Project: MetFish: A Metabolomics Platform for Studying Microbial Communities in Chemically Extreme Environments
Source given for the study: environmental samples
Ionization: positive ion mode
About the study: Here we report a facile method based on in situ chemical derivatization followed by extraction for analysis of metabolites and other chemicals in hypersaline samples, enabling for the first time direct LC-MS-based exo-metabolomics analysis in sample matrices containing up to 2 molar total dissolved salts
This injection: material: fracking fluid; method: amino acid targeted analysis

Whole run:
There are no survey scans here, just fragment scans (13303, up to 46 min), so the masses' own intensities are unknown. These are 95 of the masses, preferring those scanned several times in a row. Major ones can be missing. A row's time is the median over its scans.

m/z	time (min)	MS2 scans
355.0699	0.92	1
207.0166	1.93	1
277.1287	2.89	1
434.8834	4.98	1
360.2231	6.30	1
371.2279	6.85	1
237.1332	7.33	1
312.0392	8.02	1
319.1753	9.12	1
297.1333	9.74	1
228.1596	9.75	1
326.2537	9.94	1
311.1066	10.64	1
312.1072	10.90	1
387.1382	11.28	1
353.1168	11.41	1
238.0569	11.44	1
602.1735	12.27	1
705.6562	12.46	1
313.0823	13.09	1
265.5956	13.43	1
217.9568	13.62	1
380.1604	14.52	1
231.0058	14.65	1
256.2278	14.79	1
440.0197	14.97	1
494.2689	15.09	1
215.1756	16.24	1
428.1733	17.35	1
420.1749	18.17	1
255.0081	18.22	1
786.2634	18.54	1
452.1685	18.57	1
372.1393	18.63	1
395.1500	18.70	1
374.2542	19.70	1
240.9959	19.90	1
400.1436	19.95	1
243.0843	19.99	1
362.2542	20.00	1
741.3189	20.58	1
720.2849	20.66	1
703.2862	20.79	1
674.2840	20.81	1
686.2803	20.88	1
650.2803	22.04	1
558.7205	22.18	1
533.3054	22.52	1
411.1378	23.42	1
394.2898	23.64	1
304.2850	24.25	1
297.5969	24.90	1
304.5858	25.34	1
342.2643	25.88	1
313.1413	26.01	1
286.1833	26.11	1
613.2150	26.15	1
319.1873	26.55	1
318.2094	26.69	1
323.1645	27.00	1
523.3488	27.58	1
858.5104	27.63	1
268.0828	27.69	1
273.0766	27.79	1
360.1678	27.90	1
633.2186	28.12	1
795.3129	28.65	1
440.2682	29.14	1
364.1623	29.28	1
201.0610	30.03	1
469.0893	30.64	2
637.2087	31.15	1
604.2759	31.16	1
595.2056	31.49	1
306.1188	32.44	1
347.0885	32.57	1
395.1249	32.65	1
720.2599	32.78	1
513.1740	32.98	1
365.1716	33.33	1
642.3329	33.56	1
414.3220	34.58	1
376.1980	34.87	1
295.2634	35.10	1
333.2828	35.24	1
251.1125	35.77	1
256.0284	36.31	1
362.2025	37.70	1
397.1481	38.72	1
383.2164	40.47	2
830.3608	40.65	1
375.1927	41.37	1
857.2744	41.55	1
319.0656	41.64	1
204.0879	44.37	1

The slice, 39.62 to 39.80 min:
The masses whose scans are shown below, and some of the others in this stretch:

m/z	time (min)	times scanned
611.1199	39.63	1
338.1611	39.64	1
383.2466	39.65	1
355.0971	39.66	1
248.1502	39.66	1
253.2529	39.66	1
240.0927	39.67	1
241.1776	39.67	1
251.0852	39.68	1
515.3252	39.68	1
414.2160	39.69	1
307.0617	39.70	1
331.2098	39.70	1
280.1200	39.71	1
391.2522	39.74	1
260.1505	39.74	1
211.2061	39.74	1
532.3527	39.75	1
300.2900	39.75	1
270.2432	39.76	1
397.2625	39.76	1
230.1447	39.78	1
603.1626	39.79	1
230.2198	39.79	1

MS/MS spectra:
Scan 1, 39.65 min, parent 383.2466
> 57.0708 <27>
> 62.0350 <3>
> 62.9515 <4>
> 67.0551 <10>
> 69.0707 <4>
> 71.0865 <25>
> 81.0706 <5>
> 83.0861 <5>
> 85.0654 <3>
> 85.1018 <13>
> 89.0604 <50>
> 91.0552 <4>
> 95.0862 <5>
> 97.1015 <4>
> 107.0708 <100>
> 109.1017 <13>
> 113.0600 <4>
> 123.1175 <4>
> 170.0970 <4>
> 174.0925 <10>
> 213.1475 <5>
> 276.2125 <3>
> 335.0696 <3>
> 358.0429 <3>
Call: [M+H]+ of C18H38O6S; a weak lead is 2-(2-tetradecoxyethoxy)ethyl hydrogen sulfate, CCCCCCCCCCCCCCOCCOCCOS(=O)(=O)O or something close to it. Likely class: Organic sulfuric acids and derivatives.
Peak assignments:
  m/z 123.1175 C9H15+
  m/z 109.1017 C8H13+
  m/z 107.0708 C4H11O3+
  m/z 95.0862 C7H11+
  m/z 91.0552 C7H7+
  m/z 89.0604 C4H9O2+
  m/z 85.1018 C6H13+
  m/z 83.0861 C6H11+
  m/z 81.0706 C6H9+
  m/z 71.0865 C5H11+
  m/z 69.0707 C5H9+
  m/z 67.0551 C5H7+
  m/z 57.0708 C4H9+
Ranked candidates for C18H38O6S [M+H]+:
  2-(2-tetradecoxyethoxy)ethyl hydrogen sulfate, CCCCCCCCCCCCCCOCCOCCOS(=O)(=O)O, p=37%
  not listed, p=63%

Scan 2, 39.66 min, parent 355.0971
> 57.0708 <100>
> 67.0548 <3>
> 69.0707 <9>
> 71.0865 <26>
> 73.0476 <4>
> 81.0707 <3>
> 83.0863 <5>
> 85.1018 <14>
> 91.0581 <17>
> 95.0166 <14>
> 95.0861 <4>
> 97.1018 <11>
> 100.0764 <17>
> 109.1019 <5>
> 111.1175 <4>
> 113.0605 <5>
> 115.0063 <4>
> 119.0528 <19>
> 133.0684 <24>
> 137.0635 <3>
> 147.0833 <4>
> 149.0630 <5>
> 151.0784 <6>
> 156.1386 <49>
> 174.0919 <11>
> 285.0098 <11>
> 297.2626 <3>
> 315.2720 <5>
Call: Small ions: 113.0605 C6H9O2+, 109.1019 C8H13+, 100.0764 C5H10NO+, 97.1018 C7H13+, 85.1018 C6H13+, 83.0863 C6H11+, 71.0865 C5H11+, 69.0707 C5H9+, 57.0708 C4H9+.

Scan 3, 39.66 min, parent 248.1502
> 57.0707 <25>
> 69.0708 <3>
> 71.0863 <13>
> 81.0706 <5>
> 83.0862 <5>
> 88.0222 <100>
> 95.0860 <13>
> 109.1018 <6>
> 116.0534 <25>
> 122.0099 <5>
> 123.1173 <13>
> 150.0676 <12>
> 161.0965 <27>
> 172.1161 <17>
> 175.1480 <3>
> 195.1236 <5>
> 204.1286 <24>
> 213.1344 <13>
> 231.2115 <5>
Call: Small ions: 109.1018 C8H13+, 95.0860 C7H11+, 83.0862 C6H11+, 71.0863 C5H11+, 57.0707 C4H9+. Formula candidates: C12H26NS2+ 0.45.

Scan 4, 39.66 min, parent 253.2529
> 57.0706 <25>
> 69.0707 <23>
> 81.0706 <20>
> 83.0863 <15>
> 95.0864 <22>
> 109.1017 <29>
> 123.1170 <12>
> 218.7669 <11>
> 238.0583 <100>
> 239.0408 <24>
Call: Tentative composition C17H33O+.
Peak assignments:
  m/z 123.1170 C9H15+
  m/z 109.1017 C8H13+
  m/z 95.0864 C7H11+
  m/z 83.0863 C6H11+
  m/z 81.0706 C6H9+
  m/z 69.0707 C5H9+
  m/z 57.0706 C4H9+

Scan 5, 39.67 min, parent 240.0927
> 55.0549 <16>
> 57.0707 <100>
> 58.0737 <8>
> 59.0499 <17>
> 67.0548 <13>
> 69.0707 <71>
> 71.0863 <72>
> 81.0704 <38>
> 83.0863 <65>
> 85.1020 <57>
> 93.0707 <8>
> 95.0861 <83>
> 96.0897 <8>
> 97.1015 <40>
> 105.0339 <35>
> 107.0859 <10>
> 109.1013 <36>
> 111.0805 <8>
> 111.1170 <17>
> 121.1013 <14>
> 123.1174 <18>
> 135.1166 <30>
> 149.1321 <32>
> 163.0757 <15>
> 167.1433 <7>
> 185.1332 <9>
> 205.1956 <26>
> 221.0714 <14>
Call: Small ions: 85.1020 C6H13+, 83.0863 C6H11+, 71.0863 C5H11+, 69.0707 C5H9+, 59.0499 C3H7O+, 57.0707 C4H9+, 55.0549 C4H7+.

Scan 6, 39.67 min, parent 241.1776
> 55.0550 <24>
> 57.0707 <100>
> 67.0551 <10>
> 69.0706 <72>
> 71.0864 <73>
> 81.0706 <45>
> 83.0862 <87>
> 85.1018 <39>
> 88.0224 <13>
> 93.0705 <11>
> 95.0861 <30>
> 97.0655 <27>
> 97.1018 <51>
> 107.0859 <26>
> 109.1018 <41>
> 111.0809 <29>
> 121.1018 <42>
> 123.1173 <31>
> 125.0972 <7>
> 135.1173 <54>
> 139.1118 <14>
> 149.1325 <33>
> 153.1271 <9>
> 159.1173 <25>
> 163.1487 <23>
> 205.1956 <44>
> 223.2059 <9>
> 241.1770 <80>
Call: Small ions: 85.1018 C6H13+, 71.0864 C5H11+, 57.0707 C4H9+.

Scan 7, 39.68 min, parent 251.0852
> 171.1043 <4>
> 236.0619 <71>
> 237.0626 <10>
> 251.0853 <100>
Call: Dansylamide, CN(C)c1cccc2c(S(N)(=O)=O)cccc12 or a close isomer (C12H14N2O2S, [M+H]+). Likely class: Naphthalenes.
Peak assignments:
  m/z 251.0853 C12H15N2O2S+ (precursor)
  m/z 236.0619 C11H12N2O2S+•
Ranked candidates for C12H14N2O2S [M+H]+:
  Dansylamide, CN(C)c1cccc2c(S(N)(=O)=O)cccc12, p=48%
  not listed, p=52%

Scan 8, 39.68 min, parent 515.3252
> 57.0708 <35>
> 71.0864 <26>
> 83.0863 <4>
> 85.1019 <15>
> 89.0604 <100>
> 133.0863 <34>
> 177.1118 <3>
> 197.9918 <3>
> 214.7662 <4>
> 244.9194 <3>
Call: Composition C24H51O9S+; not identified further. This ion alone may not settle the call.
Peak assignments:
  m/z 133.0863 C6H13O3+
  m/z 89.0604 C4H9O2+
  m/z 85.1019 C6H13+
  m/z 83.0863 C6H11+
  m/z 71.0864 C5H11+
  m/z 57.0708 C4H9+

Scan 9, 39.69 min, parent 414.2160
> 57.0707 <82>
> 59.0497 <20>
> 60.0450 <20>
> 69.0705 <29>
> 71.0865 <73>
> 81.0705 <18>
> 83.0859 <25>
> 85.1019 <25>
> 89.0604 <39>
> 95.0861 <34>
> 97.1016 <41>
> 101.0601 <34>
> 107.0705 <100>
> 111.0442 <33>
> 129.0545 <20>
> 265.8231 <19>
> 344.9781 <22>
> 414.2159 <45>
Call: Small ions: 107.0705 C4H11O3+, 101.0601 C5H9O2+, 97.1016 C7H13+, 95.0861 C7H11+, 89.0604 C4H9O2+, 85.1019 C6H13+, 83.0859 C6H11+, 81.0705 C6H9+, 71.0865 C5H11+, 69.0705 C5H9+, 60.0450 C2H6NO+, 59.0497 C3H7O+, 57.0707 C4H9+. Possible markers: 89.0604 (polyethylene glycol unit). Formula candidates: C17H36NO8S+ 0.29.

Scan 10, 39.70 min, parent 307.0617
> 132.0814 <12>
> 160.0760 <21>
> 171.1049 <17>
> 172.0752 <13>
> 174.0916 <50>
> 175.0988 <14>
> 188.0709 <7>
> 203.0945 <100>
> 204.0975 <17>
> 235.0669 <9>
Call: Small ions: 132.0814 C9H10N+.

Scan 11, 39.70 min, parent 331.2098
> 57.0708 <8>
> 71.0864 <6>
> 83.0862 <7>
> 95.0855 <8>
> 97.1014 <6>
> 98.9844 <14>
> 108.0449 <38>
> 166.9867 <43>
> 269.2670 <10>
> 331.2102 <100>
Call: Small ions: 108.0449 C6H6NO+, 97.1014 C7H13+, 95.0855 C7H11+, 83.0862 C6H11+, 71.0864 C5H11+, 57.0708 C4H9+.

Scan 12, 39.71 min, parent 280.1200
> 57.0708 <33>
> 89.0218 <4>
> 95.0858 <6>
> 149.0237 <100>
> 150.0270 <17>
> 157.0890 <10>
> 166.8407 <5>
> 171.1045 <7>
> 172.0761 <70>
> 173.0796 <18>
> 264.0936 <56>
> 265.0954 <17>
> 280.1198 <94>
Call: Small ions: 95.0858 C7H11+, 57.0708 C4H9+.

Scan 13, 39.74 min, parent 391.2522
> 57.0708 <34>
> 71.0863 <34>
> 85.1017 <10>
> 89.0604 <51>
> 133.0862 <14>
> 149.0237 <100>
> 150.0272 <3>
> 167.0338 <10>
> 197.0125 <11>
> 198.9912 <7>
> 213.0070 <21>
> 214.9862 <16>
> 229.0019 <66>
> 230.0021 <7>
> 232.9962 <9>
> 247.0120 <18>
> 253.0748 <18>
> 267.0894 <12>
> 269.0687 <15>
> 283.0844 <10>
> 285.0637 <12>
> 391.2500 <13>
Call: Small ions: 89.0604 C4H9O2+, 85.1017 C6H13+, 71.0863 C5H11+, 57.0708 C4H9+. Possible markers: 89.0604 (polyethylene glycol unit).

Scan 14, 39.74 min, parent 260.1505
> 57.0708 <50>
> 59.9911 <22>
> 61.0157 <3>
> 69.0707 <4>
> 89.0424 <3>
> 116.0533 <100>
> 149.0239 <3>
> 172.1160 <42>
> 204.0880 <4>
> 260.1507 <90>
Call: Formula candidates: C13H26NS2+ 0.51. The first would be C13H25NS2 as [M+H]+. Under C13H26NS2+: peaks explained: 204.0880 C9H18NS2+, 172.1160 C9H18NS+, 116.0533 C5H10NS+, 59.9911 CH2NS+, 57.0708 C4H9+.

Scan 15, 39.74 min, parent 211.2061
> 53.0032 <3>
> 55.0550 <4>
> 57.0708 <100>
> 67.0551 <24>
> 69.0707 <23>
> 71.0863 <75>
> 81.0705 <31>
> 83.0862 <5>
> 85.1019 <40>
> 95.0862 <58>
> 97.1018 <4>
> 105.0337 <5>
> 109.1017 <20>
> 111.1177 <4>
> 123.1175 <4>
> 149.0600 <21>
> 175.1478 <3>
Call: Composition C14H27O+; not identified further. Likely class: Fatty Acyls.
Peak assignments:
  m/z 109.1017 C8H13+
  m/z 97.1018 C7H13+
  m/z 95.0862 C7H11+
  m/z 85.1019 C6H13+
  m/z 83.0862 C6H11+
  m/z 81.0705 C6H9+
  m/z 71.0863 C5H11+
  m/z 69.0707 C5H9+
  m/z 67.0551 C5H7+
  m/z 57.0708 C4H9+

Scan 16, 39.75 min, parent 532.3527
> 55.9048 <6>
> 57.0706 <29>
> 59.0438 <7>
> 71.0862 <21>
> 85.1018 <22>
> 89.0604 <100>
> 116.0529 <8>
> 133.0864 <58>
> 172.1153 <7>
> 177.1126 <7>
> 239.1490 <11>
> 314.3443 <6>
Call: [M+NH4]+ of C24H50O9S; a weak lead is CCCCCCCCCCCCCCOCCOCCOCCOCCOCCOS(=O)(=O)O or something close to it. Likely class: Organic sulfuric acids and derivatives.
Peak assignments:
  m/z 314.3443 C20H44NO+
  m/z 177.1126 C8H17O4+
  m/z 133.0864 C6H13O3+
  m/z 89.0604 C4H9O2+
  m/z 85.1018 C6H13+
  m/z 71.0862 C5H11+
  m/z 57.0706 C4H9+

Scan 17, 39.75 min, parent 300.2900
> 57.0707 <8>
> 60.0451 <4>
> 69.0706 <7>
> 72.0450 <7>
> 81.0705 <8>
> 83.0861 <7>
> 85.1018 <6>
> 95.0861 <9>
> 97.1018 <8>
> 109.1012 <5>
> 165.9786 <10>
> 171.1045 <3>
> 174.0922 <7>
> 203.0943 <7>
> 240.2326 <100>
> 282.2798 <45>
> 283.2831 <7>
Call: Likely formula C18H37NO2 ([M+H]+, ion C18H38NO2+).
Peak assignments:
  m/z 282.2798 C18H36NO+ (loss of H2O)
  m/z 240.2326 C15H30NO+ (loss of C3H8O)
  m/z 109.1012 C8H13+
  m/z 97.1018 C7H13+
  m/z 95.0861 C7H11+
  m/z 85.1018 C6H13+
  m/z 83.0861 C6H11+
  m/z 81.0705 C6H9+
  m/z 72.0450 C3H6NO+
  m/z 69.0706 C5H9+
  m/z 57.0707 C4H9+

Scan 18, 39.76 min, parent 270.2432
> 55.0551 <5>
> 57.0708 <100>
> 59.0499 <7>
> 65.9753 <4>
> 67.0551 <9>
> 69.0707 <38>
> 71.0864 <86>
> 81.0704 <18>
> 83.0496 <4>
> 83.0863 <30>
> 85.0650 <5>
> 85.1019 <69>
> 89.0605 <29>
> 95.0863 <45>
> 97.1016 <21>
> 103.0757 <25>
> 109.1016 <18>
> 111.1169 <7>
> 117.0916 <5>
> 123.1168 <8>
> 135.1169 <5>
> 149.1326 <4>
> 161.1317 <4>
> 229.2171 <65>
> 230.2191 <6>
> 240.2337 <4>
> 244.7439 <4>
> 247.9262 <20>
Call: Composition C16H32NO2+; not identified further.
Peak assignments:
  m/z 240.2337 C15H30NO+ (loss of CH2O)
  m/z 229.2171 C14H29O2+ (loss of C2H3N)
  m/z 135.1169 C10H15+
  m/z 123.1168 C9H15+
  m/z 117.0916 C6H13O2+
  m/z 111.1169 C8H15+
  m/z 109.1016 C8H13+
  m/z 103.0757 C5H11O2+
  m/z 97.1016 C7H13+
  m/z 95.0863 C7H11+
  m/z 85.1019 C6H13+
  m/z 85.0650 C5H9O+
  m/z 83.0863 C6H11+
  m/z 83.0496 C5H7O+
  m/z 81.0704 C6H9+
  m/z 71.0864 C5H11+
  m/z 69.0707 C5H9+
  m/z 67.0551 C5H7+
  m/z 59.0499 C3H7O+
  m/z 57.0708 C4H9+
  m/z 55.0551 C4H7+

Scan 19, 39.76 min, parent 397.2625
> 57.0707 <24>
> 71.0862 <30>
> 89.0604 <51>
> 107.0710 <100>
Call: [M+H]+ of C19H40O6S; a weak lead is 2-(2-pentadecoxyethoxy)ethyl hydrogen sulfate, CCCCCCCCCCCCCCCOCCOCCOS(=O)(=O)O or something close to it. Likely class: Organic sulfuric acids and derivatives.
Peak assignments:
  m/z 107.0710 C4H11O3+
  m/z 89.0604 C4H9O2+
  m/z 71.0862 C5H11+
  m/z 57.0707 C4H9+
Ranked candidates for C19H40O6S [M+H]+:
  2-(2-pentadecoxyethoxy)ethyl hydrogen sulfate, CCCCCCCCCCCCCCCOCCOCCOS(=O)(=O)O, p=40%
  not listed, p=60%

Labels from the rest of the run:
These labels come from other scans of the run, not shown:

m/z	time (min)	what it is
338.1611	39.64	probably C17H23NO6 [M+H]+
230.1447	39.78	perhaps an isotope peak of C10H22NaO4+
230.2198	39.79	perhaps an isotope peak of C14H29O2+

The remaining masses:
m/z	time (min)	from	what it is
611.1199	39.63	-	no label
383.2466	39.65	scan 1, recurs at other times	tentatively 2-(2-tetradecoxyethoxy)ethyl hydrogen sulfate or an isomer, C18H38O6S [M+H]+, usually a lab contaminant (perhaps background, or a peak's tail)
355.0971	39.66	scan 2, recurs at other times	no label (perhaps background, or a peak's tail)
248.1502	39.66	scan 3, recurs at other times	no label (perhaps background, or a peak's tail)
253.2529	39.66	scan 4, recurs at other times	tentatively C17H33O+ (perhaps background, or a peak's tail)
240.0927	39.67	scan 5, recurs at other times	no label (perhaps background, or a peak's tail)
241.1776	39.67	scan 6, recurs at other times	no label (perhaps background, or a peak's tail)
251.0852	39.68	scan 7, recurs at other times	Dansylamide or an isomer, C12H14N2O2S [M+H]+ (perhaps background, or a peak's tail)
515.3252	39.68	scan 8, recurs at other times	probably C24H51O9S+ (perhaps background, or a peak's tail)
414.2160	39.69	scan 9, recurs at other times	no label (perhaps background, or a peak's tail)
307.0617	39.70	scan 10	no label
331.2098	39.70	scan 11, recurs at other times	no label (perhaps background, or a peak's tail)
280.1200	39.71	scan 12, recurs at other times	no label (perhaps background, or a peak's tail)
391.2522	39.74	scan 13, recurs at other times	no label (perhaps background, or a peak's tail)
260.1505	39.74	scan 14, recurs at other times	no label (perhaps background, or a peak's tail)
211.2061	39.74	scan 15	C14H27O+
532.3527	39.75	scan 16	tentatively CCCCCCCCCCCCCCOCCOCCOCCOCCOCCOS(=O)(=O)O or an isomer, C24H50O9S [M+NH4]+, usually a lab contaminant
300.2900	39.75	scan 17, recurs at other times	probably C18H37NO2 [M+H]+ (perhaps background, or a peak's tail)
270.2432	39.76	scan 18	C16H32NO2+
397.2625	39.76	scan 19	tentatively 2-(2-pentadecoxyethoxy)ethyl hydrogen sulfate or an isomer, C19H40O6S [M+H]+, usually a lab contaminant
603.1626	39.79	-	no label